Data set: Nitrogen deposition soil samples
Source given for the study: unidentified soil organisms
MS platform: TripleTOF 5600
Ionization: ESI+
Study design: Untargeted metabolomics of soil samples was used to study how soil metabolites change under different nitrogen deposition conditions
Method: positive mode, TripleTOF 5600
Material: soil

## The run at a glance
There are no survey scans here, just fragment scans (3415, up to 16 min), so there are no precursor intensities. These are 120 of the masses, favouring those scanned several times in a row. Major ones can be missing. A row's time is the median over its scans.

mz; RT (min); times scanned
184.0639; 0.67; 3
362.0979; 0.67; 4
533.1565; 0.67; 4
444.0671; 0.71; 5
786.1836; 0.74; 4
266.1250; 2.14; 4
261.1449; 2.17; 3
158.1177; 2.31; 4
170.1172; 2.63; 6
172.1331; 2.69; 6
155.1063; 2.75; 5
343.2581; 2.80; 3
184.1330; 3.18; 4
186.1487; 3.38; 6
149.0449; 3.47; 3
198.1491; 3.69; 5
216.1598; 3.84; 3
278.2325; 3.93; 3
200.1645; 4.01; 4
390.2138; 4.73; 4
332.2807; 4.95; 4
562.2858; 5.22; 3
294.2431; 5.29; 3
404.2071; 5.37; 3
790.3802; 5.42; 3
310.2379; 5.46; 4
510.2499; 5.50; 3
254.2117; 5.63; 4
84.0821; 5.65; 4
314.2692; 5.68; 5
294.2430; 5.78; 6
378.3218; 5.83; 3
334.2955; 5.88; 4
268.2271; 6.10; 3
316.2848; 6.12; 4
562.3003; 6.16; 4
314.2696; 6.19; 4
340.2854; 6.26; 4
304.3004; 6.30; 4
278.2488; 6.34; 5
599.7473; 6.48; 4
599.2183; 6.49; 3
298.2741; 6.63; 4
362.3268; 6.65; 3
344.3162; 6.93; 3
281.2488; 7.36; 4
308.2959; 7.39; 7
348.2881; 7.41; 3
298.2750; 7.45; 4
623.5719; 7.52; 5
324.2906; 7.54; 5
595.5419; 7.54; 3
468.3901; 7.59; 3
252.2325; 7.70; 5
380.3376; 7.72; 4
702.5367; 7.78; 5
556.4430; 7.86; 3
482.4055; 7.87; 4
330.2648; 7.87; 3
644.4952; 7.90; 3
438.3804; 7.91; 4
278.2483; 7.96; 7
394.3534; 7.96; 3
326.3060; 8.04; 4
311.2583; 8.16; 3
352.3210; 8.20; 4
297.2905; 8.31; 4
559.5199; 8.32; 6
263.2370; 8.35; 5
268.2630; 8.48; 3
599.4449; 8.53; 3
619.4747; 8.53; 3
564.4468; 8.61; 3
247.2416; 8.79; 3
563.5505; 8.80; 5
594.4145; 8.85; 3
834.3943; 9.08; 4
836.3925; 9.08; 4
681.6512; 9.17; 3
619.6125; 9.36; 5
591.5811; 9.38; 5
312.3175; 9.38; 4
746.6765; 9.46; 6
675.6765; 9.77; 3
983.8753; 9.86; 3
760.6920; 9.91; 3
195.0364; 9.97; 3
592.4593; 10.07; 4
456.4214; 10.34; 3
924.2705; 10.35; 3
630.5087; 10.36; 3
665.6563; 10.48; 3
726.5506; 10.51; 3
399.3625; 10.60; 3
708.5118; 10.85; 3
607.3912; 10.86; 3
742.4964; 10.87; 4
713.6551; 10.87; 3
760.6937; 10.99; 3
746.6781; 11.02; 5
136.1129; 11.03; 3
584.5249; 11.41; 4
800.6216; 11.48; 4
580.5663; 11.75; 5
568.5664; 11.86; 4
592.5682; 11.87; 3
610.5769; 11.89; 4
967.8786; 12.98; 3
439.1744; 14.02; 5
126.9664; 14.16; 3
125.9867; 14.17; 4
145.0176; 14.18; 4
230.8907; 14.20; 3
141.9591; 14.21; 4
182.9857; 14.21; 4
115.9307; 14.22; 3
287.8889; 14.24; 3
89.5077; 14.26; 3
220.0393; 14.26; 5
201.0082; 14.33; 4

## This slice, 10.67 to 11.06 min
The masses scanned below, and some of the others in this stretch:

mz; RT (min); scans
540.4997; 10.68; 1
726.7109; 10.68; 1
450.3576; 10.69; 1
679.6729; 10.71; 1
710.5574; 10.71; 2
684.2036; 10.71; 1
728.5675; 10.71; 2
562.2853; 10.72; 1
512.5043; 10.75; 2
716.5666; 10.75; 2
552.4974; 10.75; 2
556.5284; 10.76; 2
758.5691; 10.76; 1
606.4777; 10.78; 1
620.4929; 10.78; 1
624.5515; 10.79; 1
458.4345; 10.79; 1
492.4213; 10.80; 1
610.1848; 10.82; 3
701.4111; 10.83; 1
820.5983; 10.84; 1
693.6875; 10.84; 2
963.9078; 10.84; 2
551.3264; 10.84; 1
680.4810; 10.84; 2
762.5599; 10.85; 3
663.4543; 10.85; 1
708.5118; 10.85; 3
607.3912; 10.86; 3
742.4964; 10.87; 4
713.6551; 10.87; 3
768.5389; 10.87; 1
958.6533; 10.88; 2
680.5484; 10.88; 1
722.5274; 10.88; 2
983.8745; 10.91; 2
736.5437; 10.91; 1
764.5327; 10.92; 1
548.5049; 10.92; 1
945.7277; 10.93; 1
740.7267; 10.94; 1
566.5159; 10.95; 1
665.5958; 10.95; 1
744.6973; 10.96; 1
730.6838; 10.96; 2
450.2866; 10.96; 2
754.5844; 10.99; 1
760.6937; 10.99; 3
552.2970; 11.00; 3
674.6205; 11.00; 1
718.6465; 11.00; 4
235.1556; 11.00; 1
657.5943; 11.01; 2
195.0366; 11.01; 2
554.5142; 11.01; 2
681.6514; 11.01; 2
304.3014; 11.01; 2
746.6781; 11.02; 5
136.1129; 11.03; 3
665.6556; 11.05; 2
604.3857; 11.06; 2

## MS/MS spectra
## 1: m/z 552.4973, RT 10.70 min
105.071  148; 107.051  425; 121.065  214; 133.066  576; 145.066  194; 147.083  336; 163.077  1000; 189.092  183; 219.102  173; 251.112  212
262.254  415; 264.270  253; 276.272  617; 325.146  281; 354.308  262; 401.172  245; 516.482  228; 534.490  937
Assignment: Best ion formula, uncertain: C34H66NO4+.
Peaks:
- 105.071 C8H9+
- 107.051 C7H7O+
- 121.065 C8H9O+
- 133.066 C9H9O+
- 145.066 C10H9O+
- 163.077 C10H11O2+
- 189.092 C12H13O2+
- 262.254 C18H32N+
- 264.270 C18H34N+
- 516.482 C34H62NO2+ (2 H2O lost)
- 534.490 C34H64NO3+ (H2O lost)

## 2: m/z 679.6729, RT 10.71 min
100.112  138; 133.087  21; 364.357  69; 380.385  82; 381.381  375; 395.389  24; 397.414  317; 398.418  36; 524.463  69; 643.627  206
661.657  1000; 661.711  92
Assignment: Ion C43H87N2O3+, likely [M+H]+ of C43H86N2O3; structure open.
Ranked candidates for C43H86N2O3 [M+H]+:
- CCCCCCCCCCCCCCCCCCC(=O)NCCCCCCNC(=O)CCCCCCCCCCC(O)CCCCCC (in silico) (10%)
- other (90%)
Peaks:
- 100.112 C6H14N+
- 364.357 C24H46NO+
- 397.414 C25H53N2O+
- 661.657 C43H85N2O2+ (H2O lost)

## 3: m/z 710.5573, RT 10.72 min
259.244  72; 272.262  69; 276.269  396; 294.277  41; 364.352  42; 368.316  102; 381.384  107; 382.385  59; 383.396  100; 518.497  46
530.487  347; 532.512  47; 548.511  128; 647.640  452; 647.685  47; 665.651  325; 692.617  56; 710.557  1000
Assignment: Composition C41H76NO8+; not identified further.

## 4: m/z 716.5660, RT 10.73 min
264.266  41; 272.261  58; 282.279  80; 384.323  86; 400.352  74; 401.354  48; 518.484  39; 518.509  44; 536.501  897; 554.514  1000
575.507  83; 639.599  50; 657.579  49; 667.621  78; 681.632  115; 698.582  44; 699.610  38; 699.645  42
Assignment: Ion C40H78NO9+, likely [M+H]+ of C40H77NO9; structure open.
Peaks:
- 272.261 C16H34NO2+
- 282.279 C18H36NO+
- 536.501 C34H66NO3+ (C6H12O6 lost)
- 554.514 C34H68NO4+ (C6H10O5 lost)
- 575.507 C37H67O4+

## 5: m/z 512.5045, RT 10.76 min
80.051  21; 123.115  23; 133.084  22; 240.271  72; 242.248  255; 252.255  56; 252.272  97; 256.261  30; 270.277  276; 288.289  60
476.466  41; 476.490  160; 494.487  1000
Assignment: Composition C32H66NO3+; not identified further. A better scan would help confirm this.

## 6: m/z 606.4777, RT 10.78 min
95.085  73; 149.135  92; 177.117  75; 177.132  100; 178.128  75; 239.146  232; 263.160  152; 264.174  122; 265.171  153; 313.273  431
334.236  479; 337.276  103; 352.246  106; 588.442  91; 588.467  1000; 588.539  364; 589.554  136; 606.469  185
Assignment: Mass differences fit H2O to 588.467.

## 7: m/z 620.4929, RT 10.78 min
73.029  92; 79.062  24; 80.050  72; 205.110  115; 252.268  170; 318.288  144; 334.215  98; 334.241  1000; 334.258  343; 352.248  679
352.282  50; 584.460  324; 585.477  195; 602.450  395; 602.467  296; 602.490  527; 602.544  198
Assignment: Best ion formula, uncertain: C34H70NO6S+.

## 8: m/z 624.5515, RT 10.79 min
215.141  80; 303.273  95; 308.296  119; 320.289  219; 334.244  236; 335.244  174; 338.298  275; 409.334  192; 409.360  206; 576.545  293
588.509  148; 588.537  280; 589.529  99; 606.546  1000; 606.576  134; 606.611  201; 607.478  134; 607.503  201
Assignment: Probably Cer 38:2;O4, C38H73NO5, as [M+H]+. A better scan would help confirm this.
Peaks:
- 308.296 C20H38NO+
- 409.334 C25H45O4+
- 588.537 C38H70NO3+ (2 H2O lost)
- 606.546 C38H72NO4+ (H2O lost)

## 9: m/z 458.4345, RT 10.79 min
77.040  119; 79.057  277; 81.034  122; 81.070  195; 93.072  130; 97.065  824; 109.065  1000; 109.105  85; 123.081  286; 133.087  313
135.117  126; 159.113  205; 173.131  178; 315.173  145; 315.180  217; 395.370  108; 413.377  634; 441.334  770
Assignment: Mass differences fit C2H7N to 413.377. Low-mass fragments fit 135.117 C10H15+, 81.070 C6H9+.

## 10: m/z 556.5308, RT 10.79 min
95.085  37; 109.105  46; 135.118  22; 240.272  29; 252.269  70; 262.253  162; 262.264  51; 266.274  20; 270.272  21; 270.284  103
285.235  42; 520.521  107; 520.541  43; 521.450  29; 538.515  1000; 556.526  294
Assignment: Composition C34H70NO4+; not identified further. A better scan would help confirm this.

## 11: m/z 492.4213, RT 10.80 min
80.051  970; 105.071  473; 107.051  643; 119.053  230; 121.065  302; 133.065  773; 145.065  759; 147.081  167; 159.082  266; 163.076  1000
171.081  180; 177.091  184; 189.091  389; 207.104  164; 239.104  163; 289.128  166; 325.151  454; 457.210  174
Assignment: Low-mass fragments fit 105.071 C8H9+, 80.051 C5H6N+.

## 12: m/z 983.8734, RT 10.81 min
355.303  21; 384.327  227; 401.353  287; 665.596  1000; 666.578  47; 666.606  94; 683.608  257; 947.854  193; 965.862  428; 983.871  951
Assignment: Mass differences fit H2O to 965.862, 2 H2O to 947.854.

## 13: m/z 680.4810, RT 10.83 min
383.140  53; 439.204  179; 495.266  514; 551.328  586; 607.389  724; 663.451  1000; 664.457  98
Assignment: Likely Tris(2,4-di-tert-butylphenyl)phosphate, CC(C)(C)c1ccc(OP(=O)(Oc2ccc(C(C)(C)C)cc2C(C)(C)C)Oc2ccc(C(C)(C)C)cc2C(C)(C)C)c(C(C)(C)C)c1 (C42H63O4P, [M+NH4]+). Likely class: Organic phosphoric acids and derivatives.
Ranked candidates for C42H63O4P [M+NH4]+:
- Tris(2,4-di-tert-butylphenyl)phosphate, CC(C)(C)c1ccc(OP(=O)(Oc2ccc(C(C)(C)C)cc2C(C)(C)C)Oc2ccc(C(C)(C)C)cc2C(C)(C)C)c(C(C)(C)C)c1 (73%)
- tris(3,5-ditert-butylphenyl) phosphate, CC(C)(C)c1cc(OP(=O)(Oc2cc(C(C)(C)C)cc(C(C)(C)C)c2)Oc2cc(C(C)(C)C)cc(C(C)(C)C)c2)cc(C(C)(C)C)c1 (4%)
- other (23%)
Peaks:
- 383.140 C22H24O4P+
- 439.204 C26H32O4P+
- 495.266 C30H40O4P+ (C12H27N lost)
- 551.328 C34H48O4P+ (C8H19N lost)
- 607.389 C38H56O4P+ (C4H11N lost)
- 663.451 C42H64O4P+ (NH3 lost)

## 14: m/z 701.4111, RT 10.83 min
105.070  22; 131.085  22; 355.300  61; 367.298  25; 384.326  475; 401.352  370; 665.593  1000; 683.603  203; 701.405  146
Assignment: Elutes with scan 13, and together they fit one molecule, C42H63O4P, as [M+NH4]+ there and [M+K]+ here. So this ion is probably C42H63KO4P+.

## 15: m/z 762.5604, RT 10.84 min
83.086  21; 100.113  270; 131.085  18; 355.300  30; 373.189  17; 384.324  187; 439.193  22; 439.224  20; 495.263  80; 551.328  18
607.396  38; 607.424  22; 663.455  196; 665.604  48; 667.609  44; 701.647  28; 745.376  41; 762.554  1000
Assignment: Low-mass fragments fit 100.113 C6H14N+, 83.086 C6H11+.

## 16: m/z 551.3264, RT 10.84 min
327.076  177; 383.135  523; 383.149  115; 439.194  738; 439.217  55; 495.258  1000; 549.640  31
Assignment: Best ion formula, uncertain: C34H48O4P+. A better scan would help confirm this. Much of the strong signal is not assigned to this ion.

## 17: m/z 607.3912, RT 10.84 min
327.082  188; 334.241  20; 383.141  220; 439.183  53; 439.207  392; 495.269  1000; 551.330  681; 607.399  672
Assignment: Ion C38H56O4P+, likely [M+H]+ of C38H55O4P; structure open.
Ranked candidates for C38H55O4P [M+H]+:
- CC(C)(C)c1ccc(OP(=O)(Oc2ccc(C(C)(C)C)cc2C(C)(C)C)Oc2ccc(C(C)(C)C)cc2C(C)(C)C)cc1 (in silico) (16%)
- (2-tert-butylphenyl) bis(2,4-ditert-butylphenyl) phosphate, CC(C)(C)c1ccc(OP(=O)(Oc2ccccc2C(C)(C)C)Oc2ccc(C(C)(C)C)cc2C(C)(C)C)c(C(C)(C)C)c1 (4%)
- other (80%)
Peaks:
- 383.141 C22H24O4P+
- 439.207 C26H32O4P+ (C12H24 lost)
- 495.269 C30H40O4P+ (C8H16 lost)
- 551.330 C34H48O4P+ (C4H8 lost)
- 607.399 precursor

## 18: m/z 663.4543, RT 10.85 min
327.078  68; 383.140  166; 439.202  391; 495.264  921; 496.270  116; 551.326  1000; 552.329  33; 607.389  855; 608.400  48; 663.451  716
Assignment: Appears at about the same time as scan 13, and the two masses fit one molecule, C42H63O4P, as [M+NH4]+ there and [M+H]+ here. Level 2: Tris(2,4-di-tert-butylphenyl)phosphate | C42H63O4P | [M+H]+ | CC(C)(C)c1ccc(OP(=O)(Oc2ccc(C(C)(C)C)cc2C(C)(C)C)Oc2ccc(C(C)(C)C)cc2C(C)(C)C)c(C(C)(C)C)c1.
Peaks:
- 327.078 C18H16O4P+
- 383.140 C22H24O4P+
- 439.202 C26H32O4P+
- 495.264 C30H40O4P+ (C12H24 lost)
- 551.326 C34H48O4P+ (C8H16 lost)
- 607.389 C38H56O4P+ (C4H8 lost)
- 663.451 precursor

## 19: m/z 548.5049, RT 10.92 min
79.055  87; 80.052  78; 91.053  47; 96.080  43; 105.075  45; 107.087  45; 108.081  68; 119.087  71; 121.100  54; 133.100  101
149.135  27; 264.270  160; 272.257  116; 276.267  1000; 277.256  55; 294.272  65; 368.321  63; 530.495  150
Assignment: Composition C35H66NO3+; not identified further.
Peaks:
- 79.055 C6H7+
- 91.053 C7H7+
- 96.080 C6H10N+
- 107.087 C8H11+
- 108.081 C7H10N+
- 119.087 C9H11+
- 264.270 C18H34N+
- 272.257 C16H34NO2+
- 276.267 C19H34N+
- 277.256 C19H33O+
- 530.495 C35H64NO2+ (H2O lost)

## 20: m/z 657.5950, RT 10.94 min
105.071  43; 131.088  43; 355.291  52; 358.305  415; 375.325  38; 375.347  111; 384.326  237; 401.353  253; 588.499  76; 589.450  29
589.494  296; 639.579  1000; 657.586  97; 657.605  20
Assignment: Ion C42H77N2O3+, likely [M+H]+ of C42H76N2O3; structure open.
Peaks:
- 105.071 C8H9+
- 384.326 C26H42NO+
- 401.353 C26H45N2O+
- 639.579 C42H75N2O2+ (H2O lost)

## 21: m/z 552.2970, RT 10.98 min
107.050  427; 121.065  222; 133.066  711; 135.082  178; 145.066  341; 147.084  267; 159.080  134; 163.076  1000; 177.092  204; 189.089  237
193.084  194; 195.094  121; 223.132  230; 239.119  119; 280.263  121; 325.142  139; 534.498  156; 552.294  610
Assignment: Best ion formula, uncertain: C32H42NO7+. A better scan would help confirm this.
Peaks:
- 107.050 C7H7O+
- 121.065 C8H9O+
- 133.066 C9H9O+
- 135.082 C9H11O+
- 145.066 C10H9O+
- 159.080 C11H11O+
- 163.076 C10H11O2+
- 177.092 C11H13O2+
- 223.132 C13H19O3+
- 280.263 C18H34NO+
- 325.142 C20H21O4+
- 552.294 precursor

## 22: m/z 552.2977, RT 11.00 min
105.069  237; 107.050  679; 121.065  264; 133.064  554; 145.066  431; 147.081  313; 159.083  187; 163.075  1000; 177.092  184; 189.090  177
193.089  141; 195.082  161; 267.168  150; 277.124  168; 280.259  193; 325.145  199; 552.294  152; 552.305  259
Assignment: Best ion formula, uncertain: C32H42NO7+.
Peaks:
- 105.069 C8H9+
- 107.050 C7H7O+
- 121.065 C8H9O+
- 133.064 C9H9O+
- 145.066 C10H9O+
- 147.081 C10H11O+
- 163.075 C10H11O2+
- 177.092 C11H13O2+
- 189.090 C12H13O2+
- 195.082 C14H11O+
- 277.124 C19H17O2+
- 325.145 C20H21O4+
- 552.294 precursor

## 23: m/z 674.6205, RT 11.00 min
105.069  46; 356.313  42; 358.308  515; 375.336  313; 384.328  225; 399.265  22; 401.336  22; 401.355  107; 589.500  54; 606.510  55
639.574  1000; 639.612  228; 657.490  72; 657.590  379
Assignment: Comes out with scan 20, and the two masses fit one molecule, C42H76N2O3, as [M+H]+ there and [M+NH4]+ here. So this ion is probably C42H80N3O3+.
Peaks:
- 105.069 C8H9+
- 375.336 C24H43N2O+
- 401.355 C26H45N2O+
- 657.590 C42H77N2O3+ (NH3 lost)

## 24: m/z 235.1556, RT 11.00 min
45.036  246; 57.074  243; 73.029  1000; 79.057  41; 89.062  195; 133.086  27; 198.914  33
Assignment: Ion C11H23O5+, likely [M+H]+ of C11H22O5; structure open.
Ranked candidates for C11H22O5 [M+H]+:
- 2-[2-(2-butoxyethoxy)ethoxy]ethyl formate, CCCCOCCOCCOCCOC=O (20%)
- other (80%)
Peaks:
- 73.029 C3H5O2+ (C8H18O3 lost)

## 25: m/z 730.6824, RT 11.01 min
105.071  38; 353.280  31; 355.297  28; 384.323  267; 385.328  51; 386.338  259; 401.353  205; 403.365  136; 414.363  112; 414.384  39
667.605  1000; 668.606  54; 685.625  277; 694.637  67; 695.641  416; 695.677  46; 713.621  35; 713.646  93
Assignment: Ranked ion formulas (unconfirmed): C46H88N3O3+, score 0.37. Mass differences fit C2H7N to 685.625.

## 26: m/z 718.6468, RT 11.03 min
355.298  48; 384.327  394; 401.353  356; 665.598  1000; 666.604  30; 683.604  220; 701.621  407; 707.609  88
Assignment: Ion C44H84N3O4+, likely [M+NH4]+ of C44H80N2O4; structure open.
Peaks:
- 384.327 C26H42NO+
- 401.353 C26H45N2O+
- 665.598 C44H77N2O2+ (2 H2O + NH3 lost)
- 683.604 C44H79N2O3+ (H2O + NH3 lost)
- 701.621 C44H81N2O4+ (NH3 lost)

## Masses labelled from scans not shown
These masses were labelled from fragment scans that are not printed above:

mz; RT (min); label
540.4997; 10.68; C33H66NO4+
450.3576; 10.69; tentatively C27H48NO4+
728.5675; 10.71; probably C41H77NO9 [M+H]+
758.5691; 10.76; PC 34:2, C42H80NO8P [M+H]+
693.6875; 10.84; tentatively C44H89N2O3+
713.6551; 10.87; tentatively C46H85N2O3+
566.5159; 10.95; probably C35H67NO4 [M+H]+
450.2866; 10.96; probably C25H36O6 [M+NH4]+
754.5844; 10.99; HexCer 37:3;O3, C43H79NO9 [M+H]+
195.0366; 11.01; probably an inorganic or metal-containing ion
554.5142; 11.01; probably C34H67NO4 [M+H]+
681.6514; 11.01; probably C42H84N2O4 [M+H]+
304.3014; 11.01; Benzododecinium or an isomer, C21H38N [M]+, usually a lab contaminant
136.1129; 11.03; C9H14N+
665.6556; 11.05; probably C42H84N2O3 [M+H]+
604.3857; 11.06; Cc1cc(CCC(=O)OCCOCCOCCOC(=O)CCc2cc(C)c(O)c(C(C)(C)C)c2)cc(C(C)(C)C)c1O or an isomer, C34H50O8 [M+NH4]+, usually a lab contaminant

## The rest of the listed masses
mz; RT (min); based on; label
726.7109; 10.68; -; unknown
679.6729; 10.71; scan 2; probably C43H86N2O3 [M+H]+
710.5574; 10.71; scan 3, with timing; probably [M+H-H2O]+ of the molecule that gives 728.5675 (C41H77NO9)
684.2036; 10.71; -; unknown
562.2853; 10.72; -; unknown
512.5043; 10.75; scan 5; probably C32H66NO3+
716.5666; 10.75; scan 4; probably C40H77NO9 [M+H]+
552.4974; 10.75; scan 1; tentatively C34H66NO4+
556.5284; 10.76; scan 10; probably C34H70NO4+
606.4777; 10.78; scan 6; unknown
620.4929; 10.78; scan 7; tentatively C34H70NO6S+
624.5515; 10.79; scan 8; likely Cer 38:2;O4, C38H73NO5 [M+H]+
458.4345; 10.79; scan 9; unknown
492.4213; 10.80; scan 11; unknown
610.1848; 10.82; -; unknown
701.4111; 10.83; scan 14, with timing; probably [M+K]+ of the molecule that gives 663.4543 (putatively Tris(2,4-di-tert-butylphenyl)phosphate), usually a lab contaminant
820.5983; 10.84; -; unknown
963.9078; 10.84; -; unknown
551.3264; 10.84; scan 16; tentatively C34H48O4P+ (the spectrum may be mixed)
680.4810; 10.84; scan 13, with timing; probably [M+NH4]+ of the molecule that gives 663.4543 (putatively Tris(2,4-di-tert-butylphenyl)phosphate), usually a lab contaminant
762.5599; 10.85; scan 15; unknown
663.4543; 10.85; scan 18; putatively Tris(2,4-di-tert-butylphenyl)phosphate, C42H63O4P [M+H]+, usually a lab contaminant
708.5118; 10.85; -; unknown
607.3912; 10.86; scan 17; probably C38H55O4P [M+H]+
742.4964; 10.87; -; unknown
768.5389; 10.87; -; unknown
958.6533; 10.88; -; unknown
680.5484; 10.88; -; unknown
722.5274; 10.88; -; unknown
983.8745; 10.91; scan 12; unknown
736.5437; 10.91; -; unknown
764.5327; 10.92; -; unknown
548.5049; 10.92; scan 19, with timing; probably [M+H-H2O]+ of the molecule that gives 566.5159 (C35H67NO4)
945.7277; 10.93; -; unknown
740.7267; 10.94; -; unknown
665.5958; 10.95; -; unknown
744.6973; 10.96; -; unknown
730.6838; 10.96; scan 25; unknown
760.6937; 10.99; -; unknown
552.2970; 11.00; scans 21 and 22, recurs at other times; tentatively C32H42NO7+ (perhaps background, or a peak's tail)
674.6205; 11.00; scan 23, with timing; probably [M+NH4]+ of the molecule that gives 657.5943 (C42H76N2O3)
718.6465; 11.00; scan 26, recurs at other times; probably C44H80N2O4 [M+NH4]+ (perhaps background, or a peak's tail)
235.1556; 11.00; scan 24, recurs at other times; probably C11H22O5 [M+H]+ (perhaps background, or a peak's tail)
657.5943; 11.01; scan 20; probably C42H76N2O3 [M+H]+
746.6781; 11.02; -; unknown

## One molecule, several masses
- At 10.71 min, 2 masses probably come from one molecule, C41H77NO9: 728.5675 [M+H]+ and 710.5574 [M+H-H2O]+.
- At 10.85 min, 3 masses probably come from one molecule, putatively Tris(2,4-di-tert-butylphenyl)phosphate (C42H63O4P), usually a lab contaminant: 663.4543 [M+H]+, 680.4810 [M+NH4]+ and 701.4111 [M+K]+.
- At 10.95 min, 2 masses probably come from one molecule, C35H67NO4: 566.5159 [M+H]+ and 548.5049 [M+H-H2O]+.
- At 11.01 min, 2 masses probably come from one molecule, C42H76N2O3: 657.5943 [M+H]+ and 674.6205 [M+NH4]+.